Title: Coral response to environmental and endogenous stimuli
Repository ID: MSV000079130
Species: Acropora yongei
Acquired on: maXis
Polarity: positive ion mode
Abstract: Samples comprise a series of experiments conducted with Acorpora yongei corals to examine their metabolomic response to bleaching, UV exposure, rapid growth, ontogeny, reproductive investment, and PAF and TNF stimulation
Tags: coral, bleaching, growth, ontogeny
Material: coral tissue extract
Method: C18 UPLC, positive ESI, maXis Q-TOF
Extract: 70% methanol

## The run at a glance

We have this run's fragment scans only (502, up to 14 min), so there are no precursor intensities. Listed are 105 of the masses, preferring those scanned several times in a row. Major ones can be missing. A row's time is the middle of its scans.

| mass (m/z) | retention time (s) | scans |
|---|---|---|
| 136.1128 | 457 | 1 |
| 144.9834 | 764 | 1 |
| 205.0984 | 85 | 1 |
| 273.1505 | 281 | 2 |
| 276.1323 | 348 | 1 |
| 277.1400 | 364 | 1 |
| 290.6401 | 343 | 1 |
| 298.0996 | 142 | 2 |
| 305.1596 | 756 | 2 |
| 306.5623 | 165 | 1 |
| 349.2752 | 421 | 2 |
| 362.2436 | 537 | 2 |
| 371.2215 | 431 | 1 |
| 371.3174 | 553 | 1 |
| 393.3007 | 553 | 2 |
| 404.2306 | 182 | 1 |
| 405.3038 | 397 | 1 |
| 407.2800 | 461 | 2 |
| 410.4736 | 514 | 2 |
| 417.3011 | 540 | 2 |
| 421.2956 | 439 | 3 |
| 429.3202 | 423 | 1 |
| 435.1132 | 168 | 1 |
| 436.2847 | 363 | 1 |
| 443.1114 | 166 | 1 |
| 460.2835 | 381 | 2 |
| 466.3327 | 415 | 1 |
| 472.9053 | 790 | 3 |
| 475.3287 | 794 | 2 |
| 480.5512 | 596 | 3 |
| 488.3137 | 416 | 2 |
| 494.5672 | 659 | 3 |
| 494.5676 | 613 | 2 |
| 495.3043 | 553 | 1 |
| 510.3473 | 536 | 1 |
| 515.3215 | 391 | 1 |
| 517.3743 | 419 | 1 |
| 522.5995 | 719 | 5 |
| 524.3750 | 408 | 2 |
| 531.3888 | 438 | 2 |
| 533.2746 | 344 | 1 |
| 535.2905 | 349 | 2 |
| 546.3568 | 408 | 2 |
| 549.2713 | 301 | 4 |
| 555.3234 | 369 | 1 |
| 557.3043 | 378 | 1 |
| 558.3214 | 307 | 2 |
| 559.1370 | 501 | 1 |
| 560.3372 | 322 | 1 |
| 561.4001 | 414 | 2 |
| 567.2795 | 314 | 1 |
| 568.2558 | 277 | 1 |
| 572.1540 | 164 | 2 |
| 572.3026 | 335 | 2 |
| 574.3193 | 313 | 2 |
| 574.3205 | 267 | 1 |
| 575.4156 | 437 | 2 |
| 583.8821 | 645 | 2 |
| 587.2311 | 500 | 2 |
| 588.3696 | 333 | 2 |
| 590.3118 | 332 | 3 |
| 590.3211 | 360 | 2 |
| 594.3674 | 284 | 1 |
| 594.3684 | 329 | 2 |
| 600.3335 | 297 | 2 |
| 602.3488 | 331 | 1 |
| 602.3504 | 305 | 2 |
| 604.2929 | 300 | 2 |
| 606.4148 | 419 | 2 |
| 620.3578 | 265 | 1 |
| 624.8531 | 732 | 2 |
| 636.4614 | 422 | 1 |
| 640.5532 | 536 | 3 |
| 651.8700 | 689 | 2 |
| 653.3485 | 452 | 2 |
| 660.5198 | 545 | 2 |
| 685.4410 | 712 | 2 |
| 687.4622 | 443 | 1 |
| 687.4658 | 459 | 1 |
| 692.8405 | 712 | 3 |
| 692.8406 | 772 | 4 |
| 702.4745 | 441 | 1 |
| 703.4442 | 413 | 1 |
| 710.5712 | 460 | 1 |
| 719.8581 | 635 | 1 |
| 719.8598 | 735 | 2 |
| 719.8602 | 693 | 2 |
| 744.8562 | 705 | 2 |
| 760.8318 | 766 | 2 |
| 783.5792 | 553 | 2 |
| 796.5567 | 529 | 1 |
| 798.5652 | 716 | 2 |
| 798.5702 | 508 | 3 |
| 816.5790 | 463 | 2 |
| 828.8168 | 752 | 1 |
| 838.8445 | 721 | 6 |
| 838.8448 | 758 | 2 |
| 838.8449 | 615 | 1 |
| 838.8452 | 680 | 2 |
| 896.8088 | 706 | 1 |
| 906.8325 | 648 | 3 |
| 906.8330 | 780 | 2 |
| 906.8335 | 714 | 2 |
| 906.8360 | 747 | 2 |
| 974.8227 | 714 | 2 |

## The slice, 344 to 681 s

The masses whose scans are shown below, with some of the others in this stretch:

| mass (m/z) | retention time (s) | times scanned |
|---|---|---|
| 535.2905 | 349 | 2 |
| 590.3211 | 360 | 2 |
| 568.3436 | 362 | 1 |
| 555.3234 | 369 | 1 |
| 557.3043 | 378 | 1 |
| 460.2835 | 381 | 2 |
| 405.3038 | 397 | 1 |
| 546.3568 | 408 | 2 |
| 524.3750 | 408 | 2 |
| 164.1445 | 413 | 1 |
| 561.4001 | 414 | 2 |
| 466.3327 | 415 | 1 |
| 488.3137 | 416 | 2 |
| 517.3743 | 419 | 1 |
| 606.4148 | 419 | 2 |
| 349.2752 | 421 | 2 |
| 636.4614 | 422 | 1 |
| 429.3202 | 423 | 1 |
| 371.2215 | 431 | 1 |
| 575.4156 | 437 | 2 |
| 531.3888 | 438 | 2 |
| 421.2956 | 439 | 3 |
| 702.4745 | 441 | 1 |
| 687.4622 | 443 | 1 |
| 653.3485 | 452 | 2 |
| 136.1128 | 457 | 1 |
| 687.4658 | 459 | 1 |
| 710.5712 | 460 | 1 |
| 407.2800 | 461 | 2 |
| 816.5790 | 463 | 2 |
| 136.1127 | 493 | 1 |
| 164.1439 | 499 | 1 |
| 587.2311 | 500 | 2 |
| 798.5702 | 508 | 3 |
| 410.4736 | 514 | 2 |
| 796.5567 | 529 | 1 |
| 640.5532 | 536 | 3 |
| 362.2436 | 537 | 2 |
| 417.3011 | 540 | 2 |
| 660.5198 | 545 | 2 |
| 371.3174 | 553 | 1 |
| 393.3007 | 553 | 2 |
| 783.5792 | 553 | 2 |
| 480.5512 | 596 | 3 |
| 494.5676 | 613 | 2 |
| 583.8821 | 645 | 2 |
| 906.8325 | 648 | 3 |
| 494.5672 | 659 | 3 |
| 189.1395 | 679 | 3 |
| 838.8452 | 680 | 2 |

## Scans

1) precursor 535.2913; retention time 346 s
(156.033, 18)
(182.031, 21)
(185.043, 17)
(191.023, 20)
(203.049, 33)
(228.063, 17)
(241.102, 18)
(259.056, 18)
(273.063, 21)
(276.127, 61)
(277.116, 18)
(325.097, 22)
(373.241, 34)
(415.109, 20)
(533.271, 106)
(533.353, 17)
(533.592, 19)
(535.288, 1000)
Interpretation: Ion formula probably C27H44NaO9+. Another ion of the same compound would help confirm this.

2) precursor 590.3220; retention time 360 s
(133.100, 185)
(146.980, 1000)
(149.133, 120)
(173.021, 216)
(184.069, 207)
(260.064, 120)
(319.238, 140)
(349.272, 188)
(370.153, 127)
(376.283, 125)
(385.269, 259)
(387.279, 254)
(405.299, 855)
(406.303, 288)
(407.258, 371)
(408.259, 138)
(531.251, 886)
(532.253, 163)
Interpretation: Tentatively the lipid LPC 22:6 (C30H50NO7P, [M+Na]+). Estimated probability 0.52.
Annotated peaks: 146.980 C2H5NaO4P+; 149.133 C11H17+; 370.153 C19H26NNaO3P+; 531.251 C27H41NaO7P+ (C3H9N lost)

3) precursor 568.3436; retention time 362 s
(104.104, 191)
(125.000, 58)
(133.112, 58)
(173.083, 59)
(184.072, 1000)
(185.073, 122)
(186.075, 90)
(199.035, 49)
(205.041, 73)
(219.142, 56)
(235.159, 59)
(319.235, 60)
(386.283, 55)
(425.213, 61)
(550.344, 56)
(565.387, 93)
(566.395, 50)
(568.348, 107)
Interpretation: Elutes with scan 2, and the two masses fit one molecule, C30H50NO7P, as [M+Na]+ there and [M+H]+ here. Tentatively the lipid LPC 22:6 (C30H50NO7P, [M+H]+). Estimated probability 0.58.
Annotated peaks: 125.000 C2H6O4P+; 184.072 C5H15NO4P+; 199.035 C5H12O6P+; 425.213 C22H34O6P+ (C8H17NO lost)

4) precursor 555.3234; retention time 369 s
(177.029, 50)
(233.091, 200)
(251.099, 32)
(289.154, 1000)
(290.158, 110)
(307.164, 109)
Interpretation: Composition C24H54NaO8P2+; not identified further. Estimated probability 0.98. Likely class: Organic phosphoric acids and derivatives.
Annotated peaks: 177.029 C4H11NaO4P+; 233.091 C8H19NaO4P+

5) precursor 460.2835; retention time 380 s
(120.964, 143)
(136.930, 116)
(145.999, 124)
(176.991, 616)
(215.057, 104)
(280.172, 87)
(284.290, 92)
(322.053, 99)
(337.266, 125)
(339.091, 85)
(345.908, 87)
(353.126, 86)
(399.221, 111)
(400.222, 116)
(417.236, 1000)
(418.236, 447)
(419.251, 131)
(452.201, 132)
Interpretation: Ion C21H44NNaO6P+, likely [M+Na]+ of C21H44NO6P; structure open. A better scan would help confirm this. Estimated probability 0.85.
Annotated peaks: 176.991 C3H7NaO5P+; 400.222 C18H36NNaO5P+ (C3H8O lost); 417.236 C19H39NaO6P+ (C2H5N lost); 418.236 C18H38NNaO6P+ (C3H6 lost)

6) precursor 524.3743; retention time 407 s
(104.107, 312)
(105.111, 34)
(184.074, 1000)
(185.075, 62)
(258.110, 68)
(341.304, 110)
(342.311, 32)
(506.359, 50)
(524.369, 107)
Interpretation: Composition C26H55NO7P+; not identified further. Estimated probability 1.00. Likely class: Glycerophospholipids.
Annotated peaks: 104.107 C5H14NO+; 341.304 C21H41O3+ (C5H14NO4P lost); 506.359 C26H53NO6P+ (H2O lost); 524.369 C26H55NO7P+ (precursor)

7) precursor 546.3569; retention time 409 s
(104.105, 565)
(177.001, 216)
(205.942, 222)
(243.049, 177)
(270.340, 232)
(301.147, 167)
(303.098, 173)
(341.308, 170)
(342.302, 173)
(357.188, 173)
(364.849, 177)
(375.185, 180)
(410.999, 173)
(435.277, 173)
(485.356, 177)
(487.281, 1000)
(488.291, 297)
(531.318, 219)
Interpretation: Ion formula probably C26H54NNaO7P+. A better scan would help confirm this.

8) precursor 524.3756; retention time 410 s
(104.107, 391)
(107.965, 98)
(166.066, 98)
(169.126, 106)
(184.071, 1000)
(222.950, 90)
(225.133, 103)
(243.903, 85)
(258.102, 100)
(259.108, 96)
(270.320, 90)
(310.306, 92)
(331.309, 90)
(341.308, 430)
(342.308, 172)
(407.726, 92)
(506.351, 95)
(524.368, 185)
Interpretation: Ion formula probably C26H55NO7P+. Estimated probability 0.78. Likely class: Glycerophospholipids.
Annotated peaks: 104.107 C5H14NO+; 166.066 C12H8N+; 184.071 C5H15NO4P+; 259.108 C12H20O4P+; 524.368 C26H55NO7P+ (precursor)

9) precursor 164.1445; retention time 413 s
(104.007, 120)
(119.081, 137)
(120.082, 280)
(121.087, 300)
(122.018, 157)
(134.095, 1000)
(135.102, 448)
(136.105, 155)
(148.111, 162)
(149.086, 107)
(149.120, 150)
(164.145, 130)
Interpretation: Ion C11H18N+, likely [M+H]+ of C11H17N; structure open. Estimated probability 0.96. Likely class: Pyridines and derivatives.
Annotated peaks: 120.082 C8H10N+ (C3H8 lost); 134.095 C9H12N+ (C2H6 lost); 148.111 C10H14N+ (CH4 lost); 164.145 C11H18N+ (precursor)

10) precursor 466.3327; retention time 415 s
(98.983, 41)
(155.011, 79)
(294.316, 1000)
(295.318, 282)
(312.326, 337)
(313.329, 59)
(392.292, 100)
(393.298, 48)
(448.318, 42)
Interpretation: Ion C23H49NO6P+, likely [M+H]+ of C23H48NO6P; structure open. Estimated probability 0.96. Likely class: Glycerophospholipids.
Annotated peaks: 98.983 H4O4P+; 294.316 C20H40N+ (C3H9O6P lost); 312.326 C20H42NO+ (C3H7O5P lost); 392.292 C20H43NO4P+ (C3H6O2 lost); 448.318 C23H47NO5P+ (H2O lost)
Chance of each structure for C23H48NO6P [M+H]+: CCCCCCCCC=CCCCCCCCCNCCOP(=O)(O)OCC(O)CO (in silico): 0.09; something else: 0.91

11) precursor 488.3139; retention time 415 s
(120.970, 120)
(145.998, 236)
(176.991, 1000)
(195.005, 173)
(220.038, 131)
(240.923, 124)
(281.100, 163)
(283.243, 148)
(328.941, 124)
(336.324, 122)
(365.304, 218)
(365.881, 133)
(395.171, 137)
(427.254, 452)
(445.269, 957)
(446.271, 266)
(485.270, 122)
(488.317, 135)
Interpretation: Elutes with scan 10, and together they fit one molecule, C23H48NO6P, as [M+H]+ there and [M+Na]+ here. Likely the lipid LPE O-18:1 (C23H48NO6P, [M+Na]+). Estimated probability 0.74.
Annotated peaks: 120.970 C2H2O4P+; 176.991 C3H7NaO5P+; 283.243 C21H31+; 365.304 C21H42NaO3+ (C2H6NO3P lost); 427.254 C21H41NaO5P+ (C2H7NO lost); 445.269 C21H43NaO6P+ (C2H5N lost)

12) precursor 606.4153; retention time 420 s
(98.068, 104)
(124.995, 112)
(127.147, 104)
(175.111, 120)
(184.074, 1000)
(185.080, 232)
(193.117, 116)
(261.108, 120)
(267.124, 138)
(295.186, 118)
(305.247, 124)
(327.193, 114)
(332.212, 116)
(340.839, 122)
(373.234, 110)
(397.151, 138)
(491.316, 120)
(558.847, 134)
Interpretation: Tentatively the lipid PC 23:1 (C31H60NO8P, [M+H]+). Estimated probability 0.58.
Annotated peaks: 127.147 C9H19+; 175.111 C12H15O+; 261.108 C8H22O7P+; 267.124 C14H19O5+; 305.247 C20H33O2+; 373.234 C16H38O7P+; 491.316 C25H48O7P+ (C6H13NO lost)

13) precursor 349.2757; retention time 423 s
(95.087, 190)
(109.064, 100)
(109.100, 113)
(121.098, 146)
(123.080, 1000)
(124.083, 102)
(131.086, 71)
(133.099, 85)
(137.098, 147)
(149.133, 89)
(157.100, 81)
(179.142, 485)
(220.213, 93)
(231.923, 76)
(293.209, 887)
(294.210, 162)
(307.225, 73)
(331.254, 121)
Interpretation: Ion formula probably C22H37O3+. Estimated probability 0.55.
Annotated peaks: 95.087 C7H11+; 109.064 C7H9O+; 109.100 C8H13+; 123.080 C8H11O+; 131.086 C10H11+; 133.099 C10H13+; 137.098 C9H13O+; 149.133 C11H17+; 157.100 C12H13+; 179.142 C12H19O+ (C10H18O2 lost); 293.209 C18H29O3+ (C4H8 lost); 307.225 C19H31O3+ (C3H6 lost)

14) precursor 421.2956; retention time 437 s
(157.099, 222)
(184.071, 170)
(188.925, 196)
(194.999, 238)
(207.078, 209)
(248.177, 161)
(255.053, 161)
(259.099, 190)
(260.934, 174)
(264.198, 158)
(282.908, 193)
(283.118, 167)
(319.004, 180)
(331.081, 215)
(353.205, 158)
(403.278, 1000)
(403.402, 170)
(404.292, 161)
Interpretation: Ion formula probably C25H41O5+. A better scan would help confirm this. Some main peaks are unassigned, so the spectrum may be mixed.

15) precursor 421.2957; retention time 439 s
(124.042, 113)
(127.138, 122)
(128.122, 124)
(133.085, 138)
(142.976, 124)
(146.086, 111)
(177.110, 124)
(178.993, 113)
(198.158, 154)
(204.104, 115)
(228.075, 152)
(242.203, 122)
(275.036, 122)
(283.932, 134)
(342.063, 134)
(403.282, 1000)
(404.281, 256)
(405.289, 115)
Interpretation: Ion formula probably C25H41O5+. A better scan would help confirm this. Some main peaks are unassigned, so the spectrum may be mixed.

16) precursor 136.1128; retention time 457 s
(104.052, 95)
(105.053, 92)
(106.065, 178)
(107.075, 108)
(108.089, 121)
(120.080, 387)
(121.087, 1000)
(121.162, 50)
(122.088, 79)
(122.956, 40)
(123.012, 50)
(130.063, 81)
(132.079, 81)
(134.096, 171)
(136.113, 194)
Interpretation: Composition C9H14N+; not identified further. Estimated probability 0.92.
Annotated peaks: 106.065 C7H8N+ (C2H6 lost); 120.080 C8H10N+ (CH4 lost); 136.113 C9H14N+ (precursor)

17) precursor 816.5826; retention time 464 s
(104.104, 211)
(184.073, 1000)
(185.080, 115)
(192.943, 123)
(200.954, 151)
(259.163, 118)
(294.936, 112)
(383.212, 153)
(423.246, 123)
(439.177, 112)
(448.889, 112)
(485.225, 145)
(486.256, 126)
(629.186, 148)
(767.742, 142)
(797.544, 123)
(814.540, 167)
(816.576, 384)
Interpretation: Tentatively the lipid PC 36:3;O2 (C44H82NO10P, [M+H]+). A better scan would help confirm this. Estimated probability 0.68.
Annotated peaks: 184.073 C5H15NO4P+; 185.080 C9H13O4+; 486.256 C24H41NO7P+; 816.576 C44H83NO10P+ (precursor)

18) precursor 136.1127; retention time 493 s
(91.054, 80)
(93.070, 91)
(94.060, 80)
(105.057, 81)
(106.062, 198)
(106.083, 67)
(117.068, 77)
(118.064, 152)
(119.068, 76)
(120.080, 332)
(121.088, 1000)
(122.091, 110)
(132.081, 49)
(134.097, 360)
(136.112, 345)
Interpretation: Composition C9H14N+; not identified further. Estimated probability 1.00. Likely class: Pyridines and derivatives.
Annotated peaks: 91.054 C7H7+ (C2H7N lost); 93.070 C7H9+ (C2H5N lost); 120.080 C8H10N+ (CH4 lost); 136.112 C9H14N+ (precursor)

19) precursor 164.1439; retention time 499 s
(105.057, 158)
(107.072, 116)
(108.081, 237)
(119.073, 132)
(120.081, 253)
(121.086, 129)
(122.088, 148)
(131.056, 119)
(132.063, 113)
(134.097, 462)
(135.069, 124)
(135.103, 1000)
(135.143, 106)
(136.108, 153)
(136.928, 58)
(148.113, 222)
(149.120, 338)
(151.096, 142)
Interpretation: Ion C11H18N+, likely [M+H]+ of C11H17N; structure open. Estimated probability 0.94. Likely class: Pyridines and derivatives.
Annotated peaks: 108.081 C7H10N+ (C4H8 lost); 120.081 C8H10N+ (C3H8 lost); 134.097 C9H12N+ (C2H6 lost); 148.113 C10H14N+ (CH4 lost)

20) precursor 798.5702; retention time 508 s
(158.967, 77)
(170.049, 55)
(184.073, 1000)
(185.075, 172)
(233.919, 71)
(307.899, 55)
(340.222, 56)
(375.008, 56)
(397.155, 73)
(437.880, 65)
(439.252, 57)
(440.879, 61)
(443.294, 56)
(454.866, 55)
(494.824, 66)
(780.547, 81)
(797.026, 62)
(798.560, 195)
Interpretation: Likely the lipid PC 36:4;O (C44H80NO9P, [M+H]+). A better scan would help confirm this. Estimated probability 0.87.
Annotated peaks: 184.073 C5H15NO4P+; 443.294 C24H44O5P+; 780.547 C44H79NO8P+ (H2O lost); 798.560 C44H81NO9P+ (precursor)

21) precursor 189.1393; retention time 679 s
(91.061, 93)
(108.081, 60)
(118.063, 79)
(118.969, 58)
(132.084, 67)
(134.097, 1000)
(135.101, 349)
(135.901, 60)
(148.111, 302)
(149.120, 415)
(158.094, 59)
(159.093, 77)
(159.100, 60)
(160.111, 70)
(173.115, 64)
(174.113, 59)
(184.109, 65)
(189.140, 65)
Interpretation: Composition C12H17N2+; not identified further. Estimated probability 0.99.
Annotated peaks: 108.081 C7H10N+ (C5H7N lost); 134.097 C9H12N+ (C3H5N lost); 148.111 C10H14N+ (C2H3N lost); 159.093 C10H11N2+ (C2H6 lost); 160.111 C11H14N+ (CH3N lost); 189.140 C12H17N2+ (precursor)

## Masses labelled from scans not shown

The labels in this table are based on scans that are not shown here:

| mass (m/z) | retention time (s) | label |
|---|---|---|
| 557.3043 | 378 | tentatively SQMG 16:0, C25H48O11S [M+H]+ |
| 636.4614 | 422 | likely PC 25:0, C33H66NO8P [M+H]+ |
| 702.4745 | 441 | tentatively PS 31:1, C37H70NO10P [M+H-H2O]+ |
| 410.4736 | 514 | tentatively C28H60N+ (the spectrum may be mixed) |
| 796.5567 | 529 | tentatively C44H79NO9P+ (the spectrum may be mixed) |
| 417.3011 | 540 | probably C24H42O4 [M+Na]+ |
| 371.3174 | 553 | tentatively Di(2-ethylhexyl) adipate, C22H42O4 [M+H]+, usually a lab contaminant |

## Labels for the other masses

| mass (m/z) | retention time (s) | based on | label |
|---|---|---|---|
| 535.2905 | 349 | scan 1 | tentatively C27H44NaO9+ |
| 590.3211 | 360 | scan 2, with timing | probably [M+Na]+ of the molecule that gives 568.3436 (tentatively LPC 22:6) |
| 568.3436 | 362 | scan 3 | tentatively LPC 22:6, C30H50NO7P [M+H]+ |
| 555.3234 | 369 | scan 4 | C24H54NaO8P2+ |
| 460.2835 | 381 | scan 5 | probably C21H44NO6P [M+Na]+ |
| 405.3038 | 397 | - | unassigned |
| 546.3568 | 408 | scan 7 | tentatively C26H54NNaO7P+ |
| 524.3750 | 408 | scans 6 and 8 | C26H55NO7P+ |
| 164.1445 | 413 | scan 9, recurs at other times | probably C11H17N [M+H]+ (perhaps background, or a peak's tail) |
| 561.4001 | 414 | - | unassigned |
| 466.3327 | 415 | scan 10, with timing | probably [M+H]+ of the molecule that gives 488.3137 (likely LPE O-18:1) |
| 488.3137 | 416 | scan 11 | likely LPE O-18:1, C23H48NO6P [M+Na]+ |
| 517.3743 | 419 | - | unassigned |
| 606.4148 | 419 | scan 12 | tentatively PC 23:1, C31H60NO8P [M+H]+ |
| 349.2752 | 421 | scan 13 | tentatively C22H37O3+ |
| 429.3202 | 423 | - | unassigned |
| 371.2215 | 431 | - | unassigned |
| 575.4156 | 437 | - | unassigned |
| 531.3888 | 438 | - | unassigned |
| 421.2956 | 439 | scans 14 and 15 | tentatively C25H41O5+ (the spectrum may be mixed) |
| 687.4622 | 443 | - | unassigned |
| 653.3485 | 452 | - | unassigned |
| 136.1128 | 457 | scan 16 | C9H14N+ |
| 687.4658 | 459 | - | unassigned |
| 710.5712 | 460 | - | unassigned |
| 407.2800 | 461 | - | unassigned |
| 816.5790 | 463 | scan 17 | tentatively PC 36:3;O2, C44H82NO10P [M+H]+ |
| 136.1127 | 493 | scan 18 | C9H14N+ |
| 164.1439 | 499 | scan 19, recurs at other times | probably C11H17N [M+H]+ (perhaps background, or a peak's tail) |
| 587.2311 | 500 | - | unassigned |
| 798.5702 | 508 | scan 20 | likely PC 36:4;O, C44H80NO9P [M+H]+ |
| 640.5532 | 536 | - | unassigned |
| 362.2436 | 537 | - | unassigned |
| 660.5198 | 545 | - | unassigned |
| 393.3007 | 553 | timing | probably [M+Na]+ of the molecule that gives 371.3174 (tentatively Di(2-ethylhexyl) adipate), usually a lab contaminant |
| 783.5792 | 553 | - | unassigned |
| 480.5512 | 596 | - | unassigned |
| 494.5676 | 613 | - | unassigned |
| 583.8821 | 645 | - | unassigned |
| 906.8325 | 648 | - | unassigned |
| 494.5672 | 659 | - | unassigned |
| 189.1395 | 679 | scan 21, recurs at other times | C12H17N2+ (perhaps background, or a peak's tail) |
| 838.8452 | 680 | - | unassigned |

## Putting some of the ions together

- At 362 s, 2 masses probably come from one molecule, tentatively LPC 22:6 (C30H50NO7P): 568.3436 [M+H]+ and 590.3211 [M+Na]+.
- At 416 s, 2 masses probably come from one molecule, likely LPE O-18:1 (C23H48NO6P): 488.3137 [M+Na]+ and 466.3327 [M+H]+.
- At 553 s, 2 masses probably come from one molecule, tentatively Di(2-ethylhexyl) adipate (C22H42O4), usually a lab contaminant: 371.3174 [M+H]+ and 393.3007 [M+Na]+.